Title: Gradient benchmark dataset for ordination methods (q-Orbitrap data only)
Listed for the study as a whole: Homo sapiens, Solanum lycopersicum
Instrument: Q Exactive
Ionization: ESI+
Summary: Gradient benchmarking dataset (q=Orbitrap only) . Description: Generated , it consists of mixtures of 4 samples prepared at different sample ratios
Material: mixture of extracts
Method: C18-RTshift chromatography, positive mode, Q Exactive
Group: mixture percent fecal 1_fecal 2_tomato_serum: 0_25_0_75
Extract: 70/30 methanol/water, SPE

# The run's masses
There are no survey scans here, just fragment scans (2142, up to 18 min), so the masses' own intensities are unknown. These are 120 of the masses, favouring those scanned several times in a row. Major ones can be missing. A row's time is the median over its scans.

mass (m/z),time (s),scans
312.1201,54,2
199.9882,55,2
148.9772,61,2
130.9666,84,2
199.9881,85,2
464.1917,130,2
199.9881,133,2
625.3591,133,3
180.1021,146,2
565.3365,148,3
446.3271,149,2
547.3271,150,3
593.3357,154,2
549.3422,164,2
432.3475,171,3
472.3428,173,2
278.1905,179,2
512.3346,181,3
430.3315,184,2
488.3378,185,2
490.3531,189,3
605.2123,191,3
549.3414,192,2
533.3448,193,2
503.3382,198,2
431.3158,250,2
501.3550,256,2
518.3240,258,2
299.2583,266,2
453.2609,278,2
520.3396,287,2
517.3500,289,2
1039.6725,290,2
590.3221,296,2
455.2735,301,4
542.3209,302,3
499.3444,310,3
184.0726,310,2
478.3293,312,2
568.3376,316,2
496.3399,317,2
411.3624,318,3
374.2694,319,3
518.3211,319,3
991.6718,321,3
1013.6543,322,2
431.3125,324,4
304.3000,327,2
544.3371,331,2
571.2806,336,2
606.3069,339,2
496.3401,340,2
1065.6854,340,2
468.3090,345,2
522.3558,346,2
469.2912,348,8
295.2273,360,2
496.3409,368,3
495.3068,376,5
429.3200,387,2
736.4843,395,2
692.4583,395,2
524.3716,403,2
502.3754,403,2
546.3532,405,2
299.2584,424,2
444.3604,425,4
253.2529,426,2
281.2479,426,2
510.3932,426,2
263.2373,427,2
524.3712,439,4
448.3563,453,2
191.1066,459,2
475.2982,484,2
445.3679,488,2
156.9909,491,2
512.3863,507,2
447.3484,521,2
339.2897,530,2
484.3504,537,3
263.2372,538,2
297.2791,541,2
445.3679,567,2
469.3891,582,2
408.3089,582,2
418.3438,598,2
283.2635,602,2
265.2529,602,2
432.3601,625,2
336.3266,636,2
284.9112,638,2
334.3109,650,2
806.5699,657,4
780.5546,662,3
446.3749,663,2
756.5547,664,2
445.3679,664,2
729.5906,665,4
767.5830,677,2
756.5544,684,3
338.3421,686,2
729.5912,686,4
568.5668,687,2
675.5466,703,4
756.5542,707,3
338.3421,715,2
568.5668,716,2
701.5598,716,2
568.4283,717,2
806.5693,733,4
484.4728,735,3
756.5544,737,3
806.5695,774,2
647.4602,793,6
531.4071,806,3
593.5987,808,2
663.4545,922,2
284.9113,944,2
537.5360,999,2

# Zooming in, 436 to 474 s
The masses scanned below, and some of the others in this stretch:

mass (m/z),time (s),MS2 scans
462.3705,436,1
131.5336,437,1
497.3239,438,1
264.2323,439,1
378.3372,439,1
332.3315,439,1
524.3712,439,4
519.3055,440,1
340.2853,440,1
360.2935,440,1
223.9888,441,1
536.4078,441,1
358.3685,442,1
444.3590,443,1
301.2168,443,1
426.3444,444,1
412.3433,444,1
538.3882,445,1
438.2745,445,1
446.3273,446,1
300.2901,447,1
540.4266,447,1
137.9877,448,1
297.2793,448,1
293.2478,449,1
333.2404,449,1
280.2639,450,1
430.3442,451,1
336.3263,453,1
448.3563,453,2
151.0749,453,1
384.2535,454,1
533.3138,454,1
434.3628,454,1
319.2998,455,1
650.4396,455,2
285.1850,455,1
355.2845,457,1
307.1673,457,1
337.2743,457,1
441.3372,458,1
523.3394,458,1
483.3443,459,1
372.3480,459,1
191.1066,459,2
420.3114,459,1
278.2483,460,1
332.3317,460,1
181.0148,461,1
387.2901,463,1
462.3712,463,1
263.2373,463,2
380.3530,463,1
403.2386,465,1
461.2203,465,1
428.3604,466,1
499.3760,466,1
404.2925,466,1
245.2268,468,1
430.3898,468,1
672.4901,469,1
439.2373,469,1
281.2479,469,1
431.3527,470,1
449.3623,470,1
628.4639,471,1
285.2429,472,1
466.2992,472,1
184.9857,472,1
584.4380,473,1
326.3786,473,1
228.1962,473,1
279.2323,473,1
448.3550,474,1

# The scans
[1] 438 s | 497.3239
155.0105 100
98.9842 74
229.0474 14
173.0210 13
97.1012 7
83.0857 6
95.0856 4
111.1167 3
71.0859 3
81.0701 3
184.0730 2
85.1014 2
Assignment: [M+H]+ of LPG O-18:1, C24H49O8P. Estimated probability 0.95.
Annotated peaks:
83.0857: C6H11+
97.1012: C7H13+
98.9842: H4O4P+
155.0105: C3H8O5P+
173.0210: C3H10O6P+
229.0474: C6H14O7P+

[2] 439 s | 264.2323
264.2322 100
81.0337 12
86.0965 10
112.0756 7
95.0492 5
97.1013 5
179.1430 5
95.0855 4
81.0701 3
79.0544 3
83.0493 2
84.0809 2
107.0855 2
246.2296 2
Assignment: Tentatively the lipid FA 12:2 amide of piperidine (C17H29NO, [M+H]+). Estimated probability 0.76.
Annotated peaks:
79.0544: C6H7+
81.0337: C5H5O+
81.0701: C6H9+
83.0493: C5H7O+
84.0809: C5H10N+
86.0965: C5H12N+
95.0492: C6H7O+
95.0855: C7H11+
97.1013: C7H13+
107.0855: C8H11+
112.0756: C6H10NO+
179.1430: C12H19O+
264.2322: precursor

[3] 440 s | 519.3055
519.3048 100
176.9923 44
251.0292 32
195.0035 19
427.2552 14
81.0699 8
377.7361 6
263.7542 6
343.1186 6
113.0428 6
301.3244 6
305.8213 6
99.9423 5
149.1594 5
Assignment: Elutes with scan 1, and the two masses fit one molecule, C24H49O8P, as [M+H]+ there and [M+Na]+ here. Likely the lipid LPG O-18:1 (C24H49O8P, [M+Na]+). This ion alone may not settle the call. Estimated probability 0.88.
Annotated peaks:
81.0699: C6H9+
176.9923: C3H7NaO5P+
195.0035: C3H9NaO6P+
251.0292: C6H13NaO7P+
519.3048: precursor

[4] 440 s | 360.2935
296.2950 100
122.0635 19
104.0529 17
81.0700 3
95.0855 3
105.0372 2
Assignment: Likely formula C20H41NO2S ([M+H]+, ion C20H42NO2S+). Estimated probability 0.97.
Chance of each structure for C20H41NO2S [M+H]+:
CCCCCCCCCCCCCCCC(=O)NCCCS(C)=O (in silico): 15%
other: 85%
Annotated peaks:
104.0529: C4H10NS+
122.0635: C4H12NOS+
296.2950: C19H38NO+

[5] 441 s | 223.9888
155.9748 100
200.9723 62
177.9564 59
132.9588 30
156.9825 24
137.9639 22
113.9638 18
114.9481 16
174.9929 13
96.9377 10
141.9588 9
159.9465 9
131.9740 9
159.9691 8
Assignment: Likely inorganic or metal-containing ion. Estimated probability 0.80.

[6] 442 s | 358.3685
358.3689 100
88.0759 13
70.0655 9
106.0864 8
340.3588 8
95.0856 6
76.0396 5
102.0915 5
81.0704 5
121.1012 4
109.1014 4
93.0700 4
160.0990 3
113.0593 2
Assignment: Ion formula probably C22H48NO2+. Estimated probability 0.80.
Annotated peaks:
70.0655: C4H8N+
76.0396: C2H6NO2+
81.0704: C6H9+
88.0759: C4H10NO+
93.0700: C7H9+
95.0856: C7H11+
102.0915: C5H12NO+
106.0864: C4H12NO2+
109.1014: C8H13+
121.1012: C9H13+
340.3588: C22H46NO+
358.3689: precursor

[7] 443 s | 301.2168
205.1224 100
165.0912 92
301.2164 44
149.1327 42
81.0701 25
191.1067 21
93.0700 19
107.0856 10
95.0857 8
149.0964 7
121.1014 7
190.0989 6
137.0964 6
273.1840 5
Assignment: Composition C20H29O2+; not identified further. Estimated probability 1.00.
Annotated peaks:
81.0701: C6H9+
93.0700: C7H9+
95.0857: C7H11+
107.0856: C8H11+
121.1014: C9H13+
137.0964: C9H13O+
149.0964: C10H13O+
149.1327: C11H17+
165.0912: C10H13O2+
191.1067: C12H15O2+
205.1224: C13H17O2+
273.1840: C18H25O2+
301.2164: precursor

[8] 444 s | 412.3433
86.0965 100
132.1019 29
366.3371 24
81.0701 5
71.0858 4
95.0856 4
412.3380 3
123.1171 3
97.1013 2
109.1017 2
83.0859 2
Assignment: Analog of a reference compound (CCCCCCCCCCCCCCC(=O)NC(CC(C)C)C(=O)O); mass difference +56.0262, +C3H4O. That gives C24H45NO4 ([M+H]+). The link is tentative.
Annotated peaks:
71.0858: C5H11+
81.0701: C6H9+
83.0859: C6H11+
86.0965: C5H12N+
95.0856: C7H11+
97.1013: C7H13+
109.1017: C8H13+
123.1171: C9H15+
132.1019: C6H14NO2+
366.3371: C23H44NO2+
412.3380: precursor

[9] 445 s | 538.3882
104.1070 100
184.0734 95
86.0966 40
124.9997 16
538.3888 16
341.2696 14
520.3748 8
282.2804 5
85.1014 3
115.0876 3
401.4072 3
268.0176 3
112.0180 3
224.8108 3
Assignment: LPC 19:0, C27H56NO7P, [M+H]+; lysophosphatidylcholine by its class-specific fragments.
Annotated peaks:
86.0966: C5H12N+
104.1070: C5H14NO+
124.9997: C2H6O4P+
184.0734: C5H15NO4P+
341.2696: C20H37O4+
520.3748: C27H55NO6P+
538.3888: precursor

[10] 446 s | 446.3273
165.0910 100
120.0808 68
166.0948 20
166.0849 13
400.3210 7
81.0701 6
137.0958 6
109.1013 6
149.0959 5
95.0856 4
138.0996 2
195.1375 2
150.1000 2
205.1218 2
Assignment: Composition C27H44NO4+; not identified further. Estimated probability 0.99. Class: Carboxylic acids and derivatives.
Annotated peaks:
81.0701: C6H9+
109.1013: C8H13+
120.0808: C8H10N+
137.0958: C9H13O+
149.0959: C10H13O+
165.0910: C10H13O2+
400.3210: C26H42NO2+

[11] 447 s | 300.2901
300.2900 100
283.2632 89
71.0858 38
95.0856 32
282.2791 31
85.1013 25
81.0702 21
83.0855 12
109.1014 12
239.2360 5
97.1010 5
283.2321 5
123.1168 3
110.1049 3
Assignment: Likely Palmitoylethanolamide, CCCCCCCCCCCCCCCC(=O)NCCO or a close isomer (C18H37NO2, [M+H]+). Estimated probability 0.90. Class: Organonitrogen compounds.
Chance of each structure for C18H37NO2 [M+H]+:
Palmitoylethanolamide, CCCCCCCCCCCCCCCC(=O)NCCO: 38%
2-aminoethyl hexadecanoate, CCCCCCCCCCCCCCCC(=O)OCCN: 4%
other: 58%
Annotated peaks:
71.0858: C5H11+
81.0702: C6H9+
83.0855: C6H11+
85.1013: C6H13+
95.0856: C7H11+
97.1010: C7H13+
109.1014: C8H13+
282.2791: C18H36NO+
283.2632: C18H35O2+
300.2900: precursor

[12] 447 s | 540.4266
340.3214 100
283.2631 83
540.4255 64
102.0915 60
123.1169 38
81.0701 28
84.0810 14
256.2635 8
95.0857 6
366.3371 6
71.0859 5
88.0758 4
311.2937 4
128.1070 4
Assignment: Composition C31H58NO6+; not identified further. Estimated probability 0.99. Class: Fatty Acyls.
Annotated peaks:
71.0859: C5H11+
81.0701: C6H9+
84.0810: C5H10N+
88.0758: C4H10NO+
95.0857: C7H11+
102.0915: C5H12NO+
123.1169: C9H15+
128.1070: C7H14NO+
256.2635: C16H34NO+
283.2631: C18H35O2+
311.2937: C20H39O2+
340.3214: C21H42NO2+
366.3371: C23H44NO2+
540.4255: precursor

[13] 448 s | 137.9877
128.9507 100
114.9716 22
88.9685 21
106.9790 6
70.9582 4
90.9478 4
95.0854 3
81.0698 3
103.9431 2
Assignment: Likely inorganic or metal-containing ion. Estimated probability 0.80.

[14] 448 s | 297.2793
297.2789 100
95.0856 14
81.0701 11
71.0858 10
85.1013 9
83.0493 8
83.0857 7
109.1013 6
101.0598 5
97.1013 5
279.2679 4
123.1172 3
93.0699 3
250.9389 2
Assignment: Composition C19H37O2+; not identified further. Estimated probability 1.00.
Annotated peaks:
71.0858: C5H11+
81.0701: C6H9+
83.0493: C5H7O+
83.0857: C6H11+
85.1013: C6H13+
93.0699: C7H9+
95.0856: C7H11+
97.1013: C7H13+
101.0598: C5H9O2+
109.1013: C8H13+
123.1172: C9H15+
279.2679: C19H35O+
297.2789: precursor

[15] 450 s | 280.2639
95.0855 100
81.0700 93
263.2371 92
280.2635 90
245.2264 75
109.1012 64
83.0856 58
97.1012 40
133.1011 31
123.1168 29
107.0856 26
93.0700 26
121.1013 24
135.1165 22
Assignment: Composition C18H34NO+; not identified further. Estimated probability 0.99. Class: Fatty Acyls.
Annotated peaks:
81.0700: C6H9+
83.0856: C6H11+
93.0700: C7H9+
95.0855: C7H11+
97.1012: C7H13+
107.0856: C8H11+
109.1012: C8H13+
121.1013: C9H13+
123.1168: C9H15+
133.1011: C10H13+
135.1165: C10H15+
245.2264: C18H29+
263.2371: C18H31O+
280.2635: precursor

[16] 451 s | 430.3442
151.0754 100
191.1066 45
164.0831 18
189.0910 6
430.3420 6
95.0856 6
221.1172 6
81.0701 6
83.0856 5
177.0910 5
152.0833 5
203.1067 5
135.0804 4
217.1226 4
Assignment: Small ions: 95.0856 C7H11+, 83.0856 C6H11+, 81.0701 C6H9+. Candidate ion formulas, none certain: C24H49NO3P+, score 0.31; C26H44N3O2+, score 0.12. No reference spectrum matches.

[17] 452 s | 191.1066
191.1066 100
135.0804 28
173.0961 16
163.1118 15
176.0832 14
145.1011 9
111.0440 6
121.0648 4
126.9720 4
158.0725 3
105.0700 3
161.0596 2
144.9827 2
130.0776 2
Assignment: Composition C12H15O2+; not identified further. Estimated probability 1.00.
Annotated peaks:
105.0700: C8H9+
111.0440: C6H7O2+
121.0648: C8H9O+
135.0804: C9H11O+
145.1011: C11H13+
158.0725: C11H10O+•
161.0596: C10H9O2+
163.1118: C11H15O+
173.0961: C12H13O+
176.0832: C11H12O2+•
191.1066: precursor

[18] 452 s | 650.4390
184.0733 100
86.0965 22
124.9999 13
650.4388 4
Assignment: [M]+ of PC 25:1;O, C33H65NO9P. Estimated probability 0.99.
Annotated peaks:
86.0965: C5H12N+
124.9999: C2H6O4P+
184.0733: C5H15NO4P+
650.4388: precursor

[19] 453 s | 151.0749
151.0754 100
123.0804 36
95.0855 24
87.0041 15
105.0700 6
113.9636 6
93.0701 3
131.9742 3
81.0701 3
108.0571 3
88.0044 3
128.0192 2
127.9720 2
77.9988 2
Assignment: Composition C9H11O2+; not identified further. Estimated probability 1.00.
Annotated peaks:
81.0701: C6H9+
93.0701: C7H9+
95.0855: C7H11+
105.0700: C8H9+
123.0804: C8H11O+
151.0754: precursor

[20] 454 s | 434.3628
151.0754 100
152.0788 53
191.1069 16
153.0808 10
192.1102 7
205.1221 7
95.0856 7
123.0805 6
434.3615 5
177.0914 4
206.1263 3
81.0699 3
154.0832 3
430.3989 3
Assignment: Small ions: 123.0805 C8H11O+, 95.0856 C7H11+. No confident formula. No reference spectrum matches.

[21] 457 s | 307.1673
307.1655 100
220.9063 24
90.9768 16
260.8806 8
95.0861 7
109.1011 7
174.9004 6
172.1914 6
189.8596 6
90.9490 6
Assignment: Composition C19H24NaO2+; not identified further. This ion alone may not settle the call.

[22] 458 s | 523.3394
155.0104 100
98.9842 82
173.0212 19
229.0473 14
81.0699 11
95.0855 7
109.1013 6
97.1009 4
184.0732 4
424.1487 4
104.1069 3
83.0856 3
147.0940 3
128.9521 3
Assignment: Likely formula C26H51O8P ([M+H]+, ion C26H52O8P+). Estimated probability 0.74. Class: Glycerophospholipids.
Annotated peaks:
81.0699: C6H9+
95.0855: C7H11+
97.1009: C7H13+
98.9842: H4O4P+
109.1013: C8H13+
155.0104: C3H8O5P+
173.0212: C3H10O6P+
229.0473: C6H14O7P+

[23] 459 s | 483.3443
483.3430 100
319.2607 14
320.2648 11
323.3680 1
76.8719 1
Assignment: Ion formula probably C29H48NaO4+. Estimated probability 0.52.
Chance of each structure for C29H48O4 [M+Na]+:
Lexacalcitol, C=C1C(=CC=C2CCCC3(C)C2CCC3C(C)OCCCC(O)(CC)CC)CC(O)CC1O: 26%
other: 74%
Annotated peaks:
319.2607: C19H36NaO2+
483.3430: precursor

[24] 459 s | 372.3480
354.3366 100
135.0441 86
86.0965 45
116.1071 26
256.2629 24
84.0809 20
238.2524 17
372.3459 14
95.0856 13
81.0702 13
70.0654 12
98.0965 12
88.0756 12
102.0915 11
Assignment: Tentatively the lipid Cer 22:0;O2 (C22H45NO3, [M+H]+). Estimated probability 0.60.
Annotated peaks:
70.0654: C4H8N+
81.0702: C6H9+
84.0809: C5H10N+
86.0965: C5H12N+
88.0756: C4H10NO+
95.0856: C7H11+
98.0965: C6H12N+
102.0915: C5H12NO+
116.1071: C6H14NO+
238.2524: C16H32N+
256.2629: C16H34NO+
354.3366: C22H44NO2+
372.3459: precursor

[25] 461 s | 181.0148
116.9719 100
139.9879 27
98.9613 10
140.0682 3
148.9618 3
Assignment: Likely inorganic or metal-containing ion. Estimated probability 0.80.

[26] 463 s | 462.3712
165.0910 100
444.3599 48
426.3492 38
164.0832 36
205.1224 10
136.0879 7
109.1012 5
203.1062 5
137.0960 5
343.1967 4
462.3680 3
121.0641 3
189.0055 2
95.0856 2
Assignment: Losses from the precursor: H2O to 444.3599, 2 H2O to 426.3492. Candidate ion formulas, none certain: C25H53NO4P+, score 0.89. The first would be C25H52NO4P as [M+H]+. Under C25H53NO4P+: peaks explained: 444.3599 C25H51NO3P+, 137.0960 C9H13O+, 109.1012 C8H13+. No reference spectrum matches.

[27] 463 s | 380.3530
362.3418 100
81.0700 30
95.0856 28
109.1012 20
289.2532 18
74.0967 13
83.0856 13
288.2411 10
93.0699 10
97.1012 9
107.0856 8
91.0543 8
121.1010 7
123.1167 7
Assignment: Tentatively the lipid FA 20:2;O amide of isobutylamine (C24H45NO2, [M+H]+). Estimated probability 0.60.
Annotated peaks:
74.0967: C4H12N+
81.0700: C6H9+
83.0856: C6H11+
91.0543: C7H7+
93.0699: C7H9+
95.0856: C7H11+
97.1012: C7H13+
107.0856: C8H11+
109.1012: C8H13+
121.1010: C9H13+
123.1167: C9H15+
362.3418: C24H44NO+

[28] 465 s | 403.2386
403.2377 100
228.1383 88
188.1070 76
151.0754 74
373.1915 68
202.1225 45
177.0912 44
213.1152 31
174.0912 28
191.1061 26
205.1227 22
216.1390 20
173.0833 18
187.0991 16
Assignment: Possibly a dimer of the ion at 202.1225. Candidate ion formulas, none certain: C26H31N2O2+, score 0.86. Under C26H31N2O2+: assigned product ions: 373.1915 C24H25N2O2+, 228.1383 C15H18NO+, 216.1390 C14H18NO+, 205.1227 C13H17O2+, 202.1225 C13H16NO+, 191.1061 C12H15O2+, 188.1070 C12H14NO+, 177.0912 C11H13O2+, 174.0912 C11H12NO+, 151.0754 C9H11O2+. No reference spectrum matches.

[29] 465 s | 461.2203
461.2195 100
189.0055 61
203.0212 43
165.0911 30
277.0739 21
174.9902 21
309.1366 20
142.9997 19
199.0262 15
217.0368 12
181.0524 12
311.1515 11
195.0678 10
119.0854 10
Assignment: Small ions: 119.0854 C9H11+. Candidate ion formulas, none certain: C23H30FN4O5+, score 0.09. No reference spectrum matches.

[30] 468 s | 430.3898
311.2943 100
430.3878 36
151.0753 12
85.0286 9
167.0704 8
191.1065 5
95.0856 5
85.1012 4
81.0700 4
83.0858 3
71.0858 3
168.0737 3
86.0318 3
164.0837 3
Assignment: Ion formula probably C25H52NO4+. Estimated probability 0.72.
Annotated peaks:
85.0286: C4H5O2+
85.1012: C6H13+
95.0856: C7H11+
151.0753: C9H11O2+
311.2943: C20H39O2+
430.3878: precursor

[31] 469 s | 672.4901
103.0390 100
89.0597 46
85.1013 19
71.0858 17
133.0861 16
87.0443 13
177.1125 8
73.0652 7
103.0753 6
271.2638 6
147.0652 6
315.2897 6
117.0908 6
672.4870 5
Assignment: Tentatively CCCCCCCCCCCCCOCCOCCOCCOCCOCCOCCOCCOCCOCCOCC(=O)O or a related isomer (C33H66O12, [M+NH4]+). Estimated probability 0.52. Class: Carboxylic acids and derivatives.
Chance of each structure for C33H66O12 [M+NH4]+:
CCCCCCCCCCCCCOCCOCCOCCOCCOCCOCCOCCOCCOCCOCC(=O)O: 42%
other: 58%
Annotated peaks:
71.0858: C5H11+
73.0652: C4H9O+
85.1013: C6H13+
87.0443: C4H7O2+
89.0597: C4H9O2+
103.0390: C4H7O3+
103.0753: C5H11O2+
117.0908: C6H13O2+
133.0861: C6H13O3+
147.0652: C6H11O4+
177.1125: C8H17O4+
271.2638: C17H35O2+
315.2897: C19H39O3+
672.4870: precursor

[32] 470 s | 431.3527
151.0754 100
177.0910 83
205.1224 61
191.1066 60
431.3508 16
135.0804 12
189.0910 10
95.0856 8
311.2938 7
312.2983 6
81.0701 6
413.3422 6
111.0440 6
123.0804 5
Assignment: Composition C28H47O3+; not identified further. Estimated probability 1.00. Class: Prenol lipids.
Annotated peaks:
81.0701: C6H9+
95.0856: C7H11+
111.0440: C6H7O2+
123.0804: C8H11O+
135.0804: C9H11O+
151.0754: C9H11O2+
177.0910: C11H13O2+
189.0910: C12H13O2+
191.1066: C12H15O2+
205.1224: C13H17O2+
311.2938: C20H39O2+
413.3422: C28H45O2+
431.3508: precursor

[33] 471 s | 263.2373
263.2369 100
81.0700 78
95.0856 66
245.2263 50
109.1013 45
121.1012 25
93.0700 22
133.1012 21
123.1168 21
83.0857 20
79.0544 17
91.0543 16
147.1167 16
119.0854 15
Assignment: Composition C18H31O+; not identified further. Estimated probability 1.00. Class: Fatty Acyls.
Annotated peaks:
79.0544: C6H7+
81.0700: C6H9+
83.0857: C6H11+
91.0543: C7H7+
93.0700: C7H9+
95.0856: C7H11+
109.1013: C8H13+
119.0854: C9H11+
121.1012: C9H13+
123.1168: C9H15+
133.1012: C10H13+
147.1167: C11H15+
245.2263: C18H29+
263.2369: precursor

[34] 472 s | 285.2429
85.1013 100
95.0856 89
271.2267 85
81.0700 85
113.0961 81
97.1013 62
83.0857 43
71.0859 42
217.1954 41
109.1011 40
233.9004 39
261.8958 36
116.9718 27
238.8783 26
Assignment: Likely formula C17H32O3 ([M+H]+, ion C17H33O3+). Estimated probability 0.83.
Chance of each structure for C17H32O3 [M+H]+:
methyl 12-oxohexadecanoate, CCCCC(=O)CCCCCCCCCCC(=O)OC: 7%
methyl 11-oxohexadecanoate, CCCCCC(=O)CCCCCCCCCC(=O)OC: 3%
other: 90%
Annotated peaks:
71.0859: C5H11+
81.0700: C6H9+
83.0857: C6H11+
85.1013: C6H13+
95.0856: C7H11+
97.1013: C7H13+
109.1011: C8H13+
113.0961: C7H13O+
217.1954: C16H25+
271.2267: C16H31O3+

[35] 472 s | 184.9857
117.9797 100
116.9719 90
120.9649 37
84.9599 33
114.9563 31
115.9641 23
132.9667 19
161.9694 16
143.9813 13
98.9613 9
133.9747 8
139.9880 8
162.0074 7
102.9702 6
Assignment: Likely inorganic or metal-containing ion. Estimated probability 0.80.

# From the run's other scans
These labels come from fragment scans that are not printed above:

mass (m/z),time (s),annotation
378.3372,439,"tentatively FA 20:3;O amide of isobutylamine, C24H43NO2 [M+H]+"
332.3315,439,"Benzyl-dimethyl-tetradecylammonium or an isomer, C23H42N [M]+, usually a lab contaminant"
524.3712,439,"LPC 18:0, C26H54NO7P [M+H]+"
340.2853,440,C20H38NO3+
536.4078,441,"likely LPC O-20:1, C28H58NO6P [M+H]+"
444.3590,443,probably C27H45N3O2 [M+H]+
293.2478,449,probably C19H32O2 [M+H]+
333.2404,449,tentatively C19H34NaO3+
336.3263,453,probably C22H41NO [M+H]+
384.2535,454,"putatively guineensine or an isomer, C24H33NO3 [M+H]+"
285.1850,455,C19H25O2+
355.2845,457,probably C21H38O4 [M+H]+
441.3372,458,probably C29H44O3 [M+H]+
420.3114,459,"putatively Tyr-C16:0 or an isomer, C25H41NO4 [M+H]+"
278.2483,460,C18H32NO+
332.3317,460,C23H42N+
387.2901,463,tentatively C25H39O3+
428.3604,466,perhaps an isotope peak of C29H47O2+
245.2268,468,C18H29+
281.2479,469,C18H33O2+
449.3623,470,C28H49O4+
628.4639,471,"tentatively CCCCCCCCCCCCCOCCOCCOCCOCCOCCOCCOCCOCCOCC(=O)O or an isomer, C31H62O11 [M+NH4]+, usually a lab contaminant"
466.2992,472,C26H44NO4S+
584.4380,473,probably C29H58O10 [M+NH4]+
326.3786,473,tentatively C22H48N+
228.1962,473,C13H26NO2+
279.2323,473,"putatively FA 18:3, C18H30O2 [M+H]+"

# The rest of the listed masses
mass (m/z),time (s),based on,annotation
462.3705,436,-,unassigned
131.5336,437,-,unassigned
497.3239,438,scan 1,"LPG O-18:1, C24H49O8P [M+H]+"
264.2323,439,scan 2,"tentatively FA 12:2 amide of piperidine, C17H29NO [M+H]+"
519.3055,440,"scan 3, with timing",probably [M+Na]+ of the molecule that gives 497.3239 (LPG O-18:1)
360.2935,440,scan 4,probably C20H41NO2S [M+H]+
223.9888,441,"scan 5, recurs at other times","probably an inorganic or metal-containing ion (perhaps background, or a peak's tail)"
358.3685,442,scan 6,tentatively C22H48NO2+
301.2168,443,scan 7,C20H29O2+
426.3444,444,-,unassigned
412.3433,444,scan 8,probably C24H45NO4 [M+H]+
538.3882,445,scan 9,"LPC 19:0, C27H56NO7P [M+H]+"
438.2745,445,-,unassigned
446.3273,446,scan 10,C27H44NO4+
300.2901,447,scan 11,"likely Palmitoylethanolamide or an isomer, C18H37NO2 [M+H]+"
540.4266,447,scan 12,C31H58NO6+
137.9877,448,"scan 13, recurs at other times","probably an inorganic or metal-containing ion (perhaps background, or a peak's tail)"
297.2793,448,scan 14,C19H37O2+
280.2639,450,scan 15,C18H34NO+
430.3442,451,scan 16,unassigned
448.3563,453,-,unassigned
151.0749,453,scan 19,C9H11O2+
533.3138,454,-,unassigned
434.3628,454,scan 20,unassigned
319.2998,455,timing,probably [M+H-NH3]+ of the molecule that gives 336.3263 (C22H41NO)
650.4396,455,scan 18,"PC 25:1;O, C33H65NO9P [M]+"
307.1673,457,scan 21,probably C19H24NaO2+
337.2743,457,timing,probably [M+H-H2O]+ of the molecule that gives 355.2845 (C21H38O4)
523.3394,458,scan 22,probably C26H51O8P [M+H]+
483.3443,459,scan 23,tentatively C29H48NaO4+
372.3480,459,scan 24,"tentatively Cer 22:0;O2, C22H45NO3 [M+H]+"
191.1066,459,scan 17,C12H15O2+
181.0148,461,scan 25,probably an inorganic or metal-containing ion
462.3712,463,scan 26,unassigned
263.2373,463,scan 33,C18H31O+
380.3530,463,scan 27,"tentatively FA 20:2;O amide of isobutylamine, C24H45NO2 [M+H]+"
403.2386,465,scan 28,unassigned
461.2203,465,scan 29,unassigned
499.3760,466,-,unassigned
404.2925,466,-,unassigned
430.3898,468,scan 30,tentatively C25H52NO4+
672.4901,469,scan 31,"tentatively CCCCCCCCCCCCCOCCOCCOCCOCCOCCOCCOCCOCCOCCOCC(=O)O or an isomer, C33H66O12 [M+NH4]+, usually a lab contaminant"
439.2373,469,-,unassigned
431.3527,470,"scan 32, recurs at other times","C28H47O3+ (perhaps background, or a peak's tail)"
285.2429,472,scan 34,probably C17H32O3 [M+H]+
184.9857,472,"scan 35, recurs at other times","probably an inorganic or metal-containing ion (perhaps background, or a peak's tail)"
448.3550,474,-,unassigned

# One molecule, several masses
- At 438 s, 2 masses probably come from one molecule, LPG O-18:1 (C24H49O8P): 497.3239 [M+H]+ and 519.3055 [M+Na]+.
- At 453 s, 2 masses probably come from one molecule, C22H41NO: 336.3263 [M+H]+ and 319.2998 [M+H-NH3]+.
- At 457 s, 2 masses probably come from one molecule, C21H38O4: 355.2845 [M+H]+ and 337.2743 [M+H-H2O]+.